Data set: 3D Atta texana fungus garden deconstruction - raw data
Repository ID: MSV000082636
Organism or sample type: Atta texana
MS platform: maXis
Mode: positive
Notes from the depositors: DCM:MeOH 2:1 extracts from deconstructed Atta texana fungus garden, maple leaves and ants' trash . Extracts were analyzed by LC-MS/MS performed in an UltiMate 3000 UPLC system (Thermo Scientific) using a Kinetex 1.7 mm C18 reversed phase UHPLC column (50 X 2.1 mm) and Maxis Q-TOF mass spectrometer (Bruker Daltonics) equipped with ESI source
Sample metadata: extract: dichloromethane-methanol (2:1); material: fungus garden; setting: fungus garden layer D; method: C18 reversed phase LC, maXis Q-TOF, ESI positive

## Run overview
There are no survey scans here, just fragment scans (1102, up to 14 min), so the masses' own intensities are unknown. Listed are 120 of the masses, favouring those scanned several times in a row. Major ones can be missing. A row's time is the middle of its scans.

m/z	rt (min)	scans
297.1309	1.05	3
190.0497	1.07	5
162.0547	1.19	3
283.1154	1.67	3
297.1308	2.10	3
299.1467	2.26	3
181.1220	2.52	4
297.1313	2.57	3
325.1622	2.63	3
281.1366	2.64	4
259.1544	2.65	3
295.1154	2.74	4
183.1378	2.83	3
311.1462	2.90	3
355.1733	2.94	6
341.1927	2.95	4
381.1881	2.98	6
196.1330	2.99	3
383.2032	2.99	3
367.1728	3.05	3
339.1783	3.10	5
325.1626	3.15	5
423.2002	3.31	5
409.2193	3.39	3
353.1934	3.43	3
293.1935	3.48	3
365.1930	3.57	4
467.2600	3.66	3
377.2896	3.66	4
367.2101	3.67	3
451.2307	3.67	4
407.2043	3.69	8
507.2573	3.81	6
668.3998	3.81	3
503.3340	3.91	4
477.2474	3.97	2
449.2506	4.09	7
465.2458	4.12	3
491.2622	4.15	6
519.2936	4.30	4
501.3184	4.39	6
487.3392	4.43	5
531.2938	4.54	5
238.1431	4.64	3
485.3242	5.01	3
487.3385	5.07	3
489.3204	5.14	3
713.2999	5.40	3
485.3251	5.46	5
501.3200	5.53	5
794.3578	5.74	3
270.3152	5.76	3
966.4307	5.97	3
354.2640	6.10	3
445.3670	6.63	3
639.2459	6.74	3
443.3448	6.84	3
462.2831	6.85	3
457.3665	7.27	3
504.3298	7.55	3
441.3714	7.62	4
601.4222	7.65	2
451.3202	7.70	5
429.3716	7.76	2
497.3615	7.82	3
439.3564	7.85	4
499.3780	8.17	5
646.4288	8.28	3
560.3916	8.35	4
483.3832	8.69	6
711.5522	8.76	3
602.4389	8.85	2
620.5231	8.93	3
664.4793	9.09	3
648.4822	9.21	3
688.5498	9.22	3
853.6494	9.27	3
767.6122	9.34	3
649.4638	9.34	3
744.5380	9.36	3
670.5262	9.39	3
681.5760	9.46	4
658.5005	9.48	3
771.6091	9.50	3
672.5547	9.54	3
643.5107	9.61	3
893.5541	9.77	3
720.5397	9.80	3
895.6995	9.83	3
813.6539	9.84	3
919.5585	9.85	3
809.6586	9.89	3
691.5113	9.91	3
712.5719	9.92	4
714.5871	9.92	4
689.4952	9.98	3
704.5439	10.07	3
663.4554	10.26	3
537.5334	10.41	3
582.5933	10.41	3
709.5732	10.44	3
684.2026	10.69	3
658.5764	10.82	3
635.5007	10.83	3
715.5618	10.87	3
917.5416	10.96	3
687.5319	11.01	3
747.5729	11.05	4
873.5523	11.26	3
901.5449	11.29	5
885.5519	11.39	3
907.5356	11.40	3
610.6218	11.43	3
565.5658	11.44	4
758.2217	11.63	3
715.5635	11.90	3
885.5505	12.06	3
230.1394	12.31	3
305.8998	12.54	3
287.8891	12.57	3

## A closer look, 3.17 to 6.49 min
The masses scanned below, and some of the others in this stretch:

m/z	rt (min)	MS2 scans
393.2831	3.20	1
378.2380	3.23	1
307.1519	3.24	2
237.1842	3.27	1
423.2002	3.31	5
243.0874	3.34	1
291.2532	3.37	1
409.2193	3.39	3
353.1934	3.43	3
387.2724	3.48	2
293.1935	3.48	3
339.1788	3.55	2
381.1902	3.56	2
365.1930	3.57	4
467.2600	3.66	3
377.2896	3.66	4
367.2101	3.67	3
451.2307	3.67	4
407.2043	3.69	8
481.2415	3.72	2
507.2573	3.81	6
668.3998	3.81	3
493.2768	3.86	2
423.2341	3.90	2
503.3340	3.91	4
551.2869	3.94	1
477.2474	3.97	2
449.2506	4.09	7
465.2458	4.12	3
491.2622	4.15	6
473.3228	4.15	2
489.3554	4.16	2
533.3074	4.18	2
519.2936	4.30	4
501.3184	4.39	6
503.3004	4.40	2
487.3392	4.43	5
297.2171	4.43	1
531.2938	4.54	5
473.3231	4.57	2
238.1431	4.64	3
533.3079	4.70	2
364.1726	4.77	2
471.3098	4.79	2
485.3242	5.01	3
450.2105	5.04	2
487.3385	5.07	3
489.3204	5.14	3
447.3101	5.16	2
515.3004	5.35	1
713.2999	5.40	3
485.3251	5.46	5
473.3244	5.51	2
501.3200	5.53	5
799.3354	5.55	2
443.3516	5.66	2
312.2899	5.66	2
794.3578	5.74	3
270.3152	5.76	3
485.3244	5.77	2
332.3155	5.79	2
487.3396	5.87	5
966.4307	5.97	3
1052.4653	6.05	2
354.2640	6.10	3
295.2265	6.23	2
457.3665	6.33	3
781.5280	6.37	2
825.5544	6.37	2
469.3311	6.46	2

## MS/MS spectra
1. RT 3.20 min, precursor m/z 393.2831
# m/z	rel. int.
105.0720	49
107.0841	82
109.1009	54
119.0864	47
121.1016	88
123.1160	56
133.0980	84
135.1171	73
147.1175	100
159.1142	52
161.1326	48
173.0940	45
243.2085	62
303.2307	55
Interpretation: By mass alone: 161.1326 C12H17+, 147.1175 C11H15+, 135.1171 C10H15+, 123.1160 C9H15+, 109.1009 C8H13+.

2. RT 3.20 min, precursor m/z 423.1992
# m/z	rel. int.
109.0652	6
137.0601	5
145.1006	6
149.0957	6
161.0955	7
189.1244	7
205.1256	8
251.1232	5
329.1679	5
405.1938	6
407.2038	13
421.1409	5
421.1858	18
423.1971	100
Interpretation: Tentative composition C20H32NaO8+. This scan alone may not settle the call.
Peak assignments: 109.0652 C7H9O+ | 137.0601 C8H9O2+ | 145.1006 C11H13+ | 149.0957 C10H13O+ | 161.0955 C11H13O+ | 189.1244 C11H18NaO+ | 423.1971 C20H32NaO8+ precursor

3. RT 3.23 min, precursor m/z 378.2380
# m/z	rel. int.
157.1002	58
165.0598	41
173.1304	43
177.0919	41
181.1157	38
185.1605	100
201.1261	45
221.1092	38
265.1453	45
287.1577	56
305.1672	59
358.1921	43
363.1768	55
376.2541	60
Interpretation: The ion is C20H32N3O4+. This scan alone may not settle the call.

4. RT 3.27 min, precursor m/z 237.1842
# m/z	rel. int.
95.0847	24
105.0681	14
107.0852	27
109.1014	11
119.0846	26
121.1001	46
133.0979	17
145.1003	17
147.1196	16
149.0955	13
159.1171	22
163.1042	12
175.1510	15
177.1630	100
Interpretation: C15H25O2+; most likely C15H24O2 as [M+H]+. No structure assigned. This scan alone may not settle the call.
Peak assignments: 95.0847 C7H11+ | 107.0852 C8H11+ | 109.1014 C8H13+ | 119.0846 C9H11+ | 149.0955 C10H13O+ (C5H12O lost) | 159.1171 C12H15+ | 177.1630 C13H21+ (C2H4O2 lost)

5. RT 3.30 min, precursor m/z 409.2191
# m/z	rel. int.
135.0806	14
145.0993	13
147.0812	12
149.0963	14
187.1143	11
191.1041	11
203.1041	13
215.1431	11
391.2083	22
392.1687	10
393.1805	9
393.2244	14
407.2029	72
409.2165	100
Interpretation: Losses from the precursor: H2O to 391.2083. By mass alone: 149.0963 C10H13O+, 135.0806 C9H11O+.

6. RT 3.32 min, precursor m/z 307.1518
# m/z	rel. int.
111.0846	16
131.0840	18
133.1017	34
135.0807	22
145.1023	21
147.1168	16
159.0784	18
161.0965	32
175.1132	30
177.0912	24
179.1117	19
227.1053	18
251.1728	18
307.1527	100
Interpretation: Tentative composition C15H24NaO5+.

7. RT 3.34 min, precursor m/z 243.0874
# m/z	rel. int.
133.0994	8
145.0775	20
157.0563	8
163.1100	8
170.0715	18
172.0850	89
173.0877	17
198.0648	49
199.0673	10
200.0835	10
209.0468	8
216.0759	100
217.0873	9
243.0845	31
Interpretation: Likely lumichrome, Cc1cc2nc3[nH]c(=O)[nH]c(=O)c3nc2cc1C (C12H10N4O2, [M+H]+).

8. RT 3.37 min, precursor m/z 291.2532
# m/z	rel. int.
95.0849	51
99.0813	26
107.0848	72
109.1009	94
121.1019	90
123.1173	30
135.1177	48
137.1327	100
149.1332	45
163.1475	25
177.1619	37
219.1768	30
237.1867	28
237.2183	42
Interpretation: Not annotated.

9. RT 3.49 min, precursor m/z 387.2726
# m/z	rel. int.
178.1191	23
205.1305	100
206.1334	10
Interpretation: The ion is C20H36N4NaO2+.
Peak assignments: 205.1305 C10H18N2NaO+

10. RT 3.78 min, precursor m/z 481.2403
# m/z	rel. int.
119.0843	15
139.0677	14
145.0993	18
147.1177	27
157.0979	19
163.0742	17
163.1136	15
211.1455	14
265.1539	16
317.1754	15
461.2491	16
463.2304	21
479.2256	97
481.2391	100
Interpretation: Losses from the precursor: H2O to 463.2304.

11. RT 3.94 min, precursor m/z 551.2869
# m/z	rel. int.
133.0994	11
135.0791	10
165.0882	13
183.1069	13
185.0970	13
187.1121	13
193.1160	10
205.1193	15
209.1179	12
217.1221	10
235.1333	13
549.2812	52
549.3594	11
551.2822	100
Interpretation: Unassigned.

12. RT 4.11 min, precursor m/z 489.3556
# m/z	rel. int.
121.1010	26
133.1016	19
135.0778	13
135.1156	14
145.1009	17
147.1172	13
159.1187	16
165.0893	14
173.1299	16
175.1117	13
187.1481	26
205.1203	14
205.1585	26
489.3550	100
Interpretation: The ion is C30H49O5+.
Peak assignments: 145.1009 C11H13+ | 147.1172 C11H15+ | 175.1117 C12H15O+ | 187.1481 C14H19+ | 205.1585 C14H21O+ | 489.3550 C30H49O5+ precursor

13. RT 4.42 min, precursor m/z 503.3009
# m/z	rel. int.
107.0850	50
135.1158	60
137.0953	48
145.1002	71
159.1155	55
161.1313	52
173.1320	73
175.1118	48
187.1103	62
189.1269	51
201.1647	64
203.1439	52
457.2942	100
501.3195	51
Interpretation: The ion is C29H43O7+.
Peak assignments: 107.0850 C8H11+ | 135.1158 C10H15+ | 137.0953 C9H13O+ | 145.1002 C11H13+ | 173.1320 C13H17+ | 175.1118 C12H15O+ | 189.1269 C13H17O+ | 203.1439 C14H19O+ | 457.2942 C28H41O5+ (CH2O2 lost)

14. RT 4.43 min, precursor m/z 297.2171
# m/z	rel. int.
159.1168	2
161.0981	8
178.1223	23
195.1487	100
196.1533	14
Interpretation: C16H29N2O3+; most likely C16H28N2O3 as [M+H]+. No structure assigned.
Peak assignments: 178.1223 C11H16NO+ | 195.1487 C11H19N2O+

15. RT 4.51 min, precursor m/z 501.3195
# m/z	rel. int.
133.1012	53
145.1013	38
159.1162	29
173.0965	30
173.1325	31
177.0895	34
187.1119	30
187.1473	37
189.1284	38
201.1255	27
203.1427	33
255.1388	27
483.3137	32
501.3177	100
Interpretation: The ion is C30H45O6+.
Peak assignments: 145.1013 C11H13+ | 159.1162 C12H15+ | 173.0965 C12H13O+ | 173.1325 C13H17+ | 187.1119 C13H15O+ | 187.1473 C14H19+ | 203.1427 C14H19O+ | 255.1388 C17H19O2+ | 501.3177 C30H45O6+ precursor

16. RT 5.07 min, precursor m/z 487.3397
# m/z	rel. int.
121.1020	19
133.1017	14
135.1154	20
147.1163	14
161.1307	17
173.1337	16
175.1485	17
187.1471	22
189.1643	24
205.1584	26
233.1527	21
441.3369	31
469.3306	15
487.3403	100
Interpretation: C30H47O5+; most likely C30H46O5 as [M+H]+. No structure assigned. Class: Prenol lipids.
Peak assignments: 147.1163 C11H15+ | 175.1485 C13H19+ | 187.1471 C14H19+ | 189.1643 C14H21+ | 205.1584 C14H21O+ | 233.1527 C15H21O2+ | 441.3369 C29H45O3+ (CH2O2 lost) | 469.3306 C30H45O4+ (H2O lost)

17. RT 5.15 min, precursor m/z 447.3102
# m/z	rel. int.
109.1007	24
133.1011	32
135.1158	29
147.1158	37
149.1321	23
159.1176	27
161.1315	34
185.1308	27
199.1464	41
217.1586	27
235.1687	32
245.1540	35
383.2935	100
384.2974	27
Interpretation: The ion is C27H43O5+.
Peak assignments: 109.1007 C8H13+ | 135.1158 C10H15+ | 147.1158 C11H15+ | 149.1321 C11H17+ | 159.1176 C12H15+ | 161.1315 C12H17+ | 217.1586 C15H21O+ | 235.1687 C15H23O2+ | 245.1540 C16H21O2+ | 383.2935 C26H39O2+ (CH2O2 + H2O lost)

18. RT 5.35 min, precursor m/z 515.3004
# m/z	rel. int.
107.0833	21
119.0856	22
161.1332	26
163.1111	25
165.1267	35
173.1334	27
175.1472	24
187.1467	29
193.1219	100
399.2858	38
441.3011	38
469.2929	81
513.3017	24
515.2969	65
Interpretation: The ion is C30H43O7+.
Peak assignments: 119.0856 C9H11+ | 161.1332 C12H17+ | 163.1111 C11H15O+ | 165.1267 C11H17O+ | 175.1472 C13H19+ | 193.1219 C12H17O2+ | 441.3011 C28H41O4+ (C2H2O3 lost) | 469.2929 C29H41O5+ (CH2O2 lost) | 515.2969 C30H43O7+ precursor

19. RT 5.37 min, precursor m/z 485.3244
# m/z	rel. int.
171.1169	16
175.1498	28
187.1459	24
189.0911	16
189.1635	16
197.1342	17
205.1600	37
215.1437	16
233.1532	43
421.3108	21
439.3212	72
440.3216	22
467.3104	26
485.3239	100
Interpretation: C30H45O5+; most likely C30H44O5 as [M+H]+. No structure assigned. Class: Prenol lipids.
Peak assignments: 171.1169 C13H15+ | 189.0911 C12H13O2+ | 189.1635 C14H21+ | 215.1437 C15H19O+ | 233.1532 C15H21O2+ | 421.3108 C29H41O2+ (CH2O2 + H2O lost) | 439.3212 C29H43O3+ (CH2O2 lost) | 485.3239 C30H45O5+ precursor

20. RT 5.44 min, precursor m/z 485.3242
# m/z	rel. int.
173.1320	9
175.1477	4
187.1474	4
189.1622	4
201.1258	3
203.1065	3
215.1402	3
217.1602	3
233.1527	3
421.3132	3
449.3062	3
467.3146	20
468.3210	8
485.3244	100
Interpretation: C30H45O5+; most likely C30H44O5 as [M+H]+. No structure assigned.
Peak assignments: 173.1320 C13H17+ | 175.1477 C13H19+ | 187.1474 C14H19+ | 203.1065 C13H15O2+ | 233.1527 C15H21O2+ | 449.3062 C30H41O3+ (2 H2O lost) | 467.3146 C30H43O4+ (H2O lost) | 468.3210 C30H44O4+• | 485.3244 C30H45O5+ precursor

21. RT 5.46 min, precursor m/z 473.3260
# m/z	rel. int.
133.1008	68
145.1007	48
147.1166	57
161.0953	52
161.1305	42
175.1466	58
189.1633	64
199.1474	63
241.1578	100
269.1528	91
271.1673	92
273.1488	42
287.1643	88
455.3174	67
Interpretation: The ion is C29H45O5+.
Peak assignments: 145.1007 C11H13+ | 147.1166 C11H15+ | 161.0953 C11H13O+ | 189.1633 C14H21+ | 199.1474 C15H19+ | 241.1578 C17H21O+ | 269.1528 C18H21O2+ | 273.1488 C17H21O3+ | 287.1643 C18H23O3+ | 455.3174 C29H43O4+ (H2O lost)

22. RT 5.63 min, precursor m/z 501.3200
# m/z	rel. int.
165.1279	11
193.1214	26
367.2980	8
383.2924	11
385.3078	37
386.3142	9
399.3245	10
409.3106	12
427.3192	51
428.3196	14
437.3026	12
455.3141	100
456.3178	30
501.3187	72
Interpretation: C30H45O6+; most likely C30H44O6 as [M+H]+. No structure assigned.
Peak assignments: 165.1279 C11H17O+ | 193.1214 C12H17O2+ | 367.2980 C26H39O+ | 383.2924 C26H39O2+ | 385.3078 C26H41O2+ | 399.3245 C27H43O2+ | 409.3106 C28H41O2+ (C2H4O4 lost) | 427.3192 C28H43O3+ (C2H2O3 lost) | 437.3026 C29H41O3+ (CH2O2 + H2O lost) | 455.3141 C29H43O4+ (CH2O2 lost) | 501.3187 C30H45O6+ precursor

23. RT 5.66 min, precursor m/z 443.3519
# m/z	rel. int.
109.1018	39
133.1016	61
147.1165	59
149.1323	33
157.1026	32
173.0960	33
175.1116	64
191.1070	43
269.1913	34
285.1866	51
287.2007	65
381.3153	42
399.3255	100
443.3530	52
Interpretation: The ion is C29H47O3+. Class: Steroids and steroid derivatives.
Peak assignments: 109.1018 C8H13+ | 147.1165 C11H15+ | 149.1323 C11H17+ | 173.0960 C12H13O+ | 175.1116 C12H15O+ | 191.1070 C12H15O2+ | 287.2007 C19H27O2+ | 381.3153 C27H41O+ (C2H6O2 lost) | 399.3255 C27H43O2+ (C2H4O lost) | 443.3530 C29H47O3+ precursor

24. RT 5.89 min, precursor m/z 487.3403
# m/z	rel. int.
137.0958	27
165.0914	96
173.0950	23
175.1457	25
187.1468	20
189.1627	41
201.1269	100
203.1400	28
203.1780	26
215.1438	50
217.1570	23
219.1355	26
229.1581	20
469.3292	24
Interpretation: C30H47O5+; most likely C30H46O5 as [M+H]+. No structure assigned. Class: Prenol lipids.
Peak assignments: 137.0958 C9H13O+ | 165.0914 C10H13O2+ | 173.0950 C12H13O+ | 189.1627 C14H21+ | 201.1269 C14H17O+ | 215.1438 C15H19O+ | 229.1581 C16H21O+ | 469.3292 C30H45O4+ (H2O lost)

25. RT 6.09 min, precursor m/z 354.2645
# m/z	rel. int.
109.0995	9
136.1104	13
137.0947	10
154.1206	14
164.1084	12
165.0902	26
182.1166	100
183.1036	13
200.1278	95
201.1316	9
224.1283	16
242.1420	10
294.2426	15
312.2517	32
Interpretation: The ion is C20H36NO4+.
Peak assignments: 165.0902 C10H13O2+ | 182.1166 C10H16NO2+ | 183.1036 C13H13N+• | 200.1278 C10H18NO3+ | 224.1283 C12H18NO3+ | 294.2426 C18H32NO2+ (C2H4O2 lost) | 312.2517 C18H34NO3+ (C2H2O lost)

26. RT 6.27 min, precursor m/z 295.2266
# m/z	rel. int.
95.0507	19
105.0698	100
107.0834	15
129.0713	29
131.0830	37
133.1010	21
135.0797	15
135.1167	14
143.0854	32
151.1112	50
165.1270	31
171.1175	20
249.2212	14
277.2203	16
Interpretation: C18H31O3+; most likely C18H30O3 as [M+H]+. No structure assigned.
Peak assignments: 105.0698 C8H9+ | 135.0797 C9H11O+ | 135.1167 C10H15+ | 143.0854 C11H11+ | 151.1112 C10H15O+ | 165.1270 C11H17O+ | 249.2212 C17H29O+ (CH2O2 lost)

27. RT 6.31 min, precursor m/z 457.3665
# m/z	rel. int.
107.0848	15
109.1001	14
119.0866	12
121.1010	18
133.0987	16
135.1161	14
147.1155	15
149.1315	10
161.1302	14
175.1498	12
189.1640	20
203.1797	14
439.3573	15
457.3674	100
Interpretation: The ion is C30H49O3+. Class: Prenol lipids.
Peak assignments: 107.0848 C8H11+ | 109.1001 C8H13+ | 135.1161 C10H15+ | 149.1315 C11H17+ | 189.1640 C14H21+ | 203.1797 C15H23+ | 439.3573 C30H47O2+ (H2O lost) | 457.3674 C30H49O3+ precursor

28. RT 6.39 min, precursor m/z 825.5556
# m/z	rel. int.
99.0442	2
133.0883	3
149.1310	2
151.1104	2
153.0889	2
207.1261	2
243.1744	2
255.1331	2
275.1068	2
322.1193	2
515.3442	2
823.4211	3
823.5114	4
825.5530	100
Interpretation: Tentative composition C40H82NaO15+. This ion alone may not settle the call.

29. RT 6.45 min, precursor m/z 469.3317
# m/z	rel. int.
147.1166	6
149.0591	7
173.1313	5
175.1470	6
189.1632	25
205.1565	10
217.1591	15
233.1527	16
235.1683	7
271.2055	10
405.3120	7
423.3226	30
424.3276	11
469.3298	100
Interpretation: The ion is C30H45O4+. Class: Prenol lipids.
Peak assignments: 147.1166 C11H15+ | 149.0591 C9H9O2+ | 175.1470 C13H19+ | 189.1632 C14H21+ | 217.1591 C15H21O+ | 233.1527 C15H21O2+ | 235.1683 C15H23O2+ | 271.2055 C19H27O+ | 469.3298 C30H45O4+ precursor

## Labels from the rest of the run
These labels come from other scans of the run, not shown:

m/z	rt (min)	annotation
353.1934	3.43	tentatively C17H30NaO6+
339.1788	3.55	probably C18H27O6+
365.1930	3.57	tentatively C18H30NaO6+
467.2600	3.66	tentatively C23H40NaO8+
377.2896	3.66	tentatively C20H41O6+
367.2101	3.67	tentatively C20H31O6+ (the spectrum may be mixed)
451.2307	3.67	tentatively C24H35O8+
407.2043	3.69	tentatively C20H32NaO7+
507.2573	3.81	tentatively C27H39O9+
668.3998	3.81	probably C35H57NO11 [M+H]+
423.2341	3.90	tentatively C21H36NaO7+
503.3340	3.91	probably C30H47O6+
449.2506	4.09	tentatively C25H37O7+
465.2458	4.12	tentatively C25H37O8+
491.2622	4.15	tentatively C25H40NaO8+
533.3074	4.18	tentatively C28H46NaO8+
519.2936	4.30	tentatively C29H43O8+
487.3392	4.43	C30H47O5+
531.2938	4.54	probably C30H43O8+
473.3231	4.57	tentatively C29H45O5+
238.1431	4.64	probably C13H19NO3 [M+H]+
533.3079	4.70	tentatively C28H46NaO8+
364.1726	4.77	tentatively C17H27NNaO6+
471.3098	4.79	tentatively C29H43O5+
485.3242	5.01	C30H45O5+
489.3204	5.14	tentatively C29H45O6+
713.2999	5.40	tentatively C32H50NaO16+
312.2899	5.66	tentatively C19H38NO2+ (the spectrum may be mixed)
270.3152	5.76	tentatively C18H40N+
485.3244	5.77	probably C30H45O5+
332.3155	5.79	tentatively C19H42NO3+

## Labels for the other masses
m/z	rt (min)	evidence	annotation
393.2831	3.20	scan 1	unknown
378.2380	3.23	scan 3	probably C20H32N3O4+
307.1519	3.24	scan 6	tentatively C15H24NaO5+
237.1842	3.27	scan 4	probably C15H24O2 [M+H]+
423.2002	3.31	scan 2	tentatively C20H32NaO8+
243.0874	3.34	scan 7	likely lumichrome, C12H10N4O2 [M+H]+
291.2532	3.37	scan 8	unknown
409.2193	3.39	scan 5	unknown
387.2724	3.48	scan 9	C20H36N4NaO2+
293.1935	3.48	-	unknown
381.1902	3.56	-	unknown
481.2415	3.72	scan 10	unknown
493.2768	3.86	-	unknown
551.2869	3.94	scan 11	unknown
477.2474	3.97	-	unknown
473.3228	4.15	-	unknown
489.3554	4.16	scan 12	C30H49O5+
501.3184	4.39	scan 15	C30H45O6+
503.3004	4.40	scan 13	C29H43O7+
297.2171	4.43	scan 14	probably C16H28N2O3 [M+H]+
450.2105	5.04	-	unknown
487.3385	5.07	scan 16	probably C30H46O5 [M+H]+
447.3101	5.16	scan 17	C27H43O5+
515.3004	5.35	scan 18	C30H43O7+
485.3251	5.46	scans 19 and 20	probably C30H44O5 [M+H]+
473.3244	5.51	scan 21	C29H45O5+
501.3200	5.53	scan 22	probably C30H44O6 [M+H]+
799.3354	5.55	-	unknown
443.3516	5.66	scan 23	C29H47O3+
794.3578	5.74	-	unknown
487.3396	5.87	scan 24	probably C30H46O5 [M+H]+
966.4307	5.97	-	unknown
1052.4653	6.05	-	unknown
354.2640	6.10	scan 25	C20H36NO4+
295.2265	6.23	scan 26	probably C18H30O3 [M+H]+
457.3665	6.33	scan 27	C30H49O3+
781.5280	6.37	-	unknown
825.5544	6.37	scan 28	tentatively C40H82NaO15+
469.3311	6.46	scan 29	C30H45O4+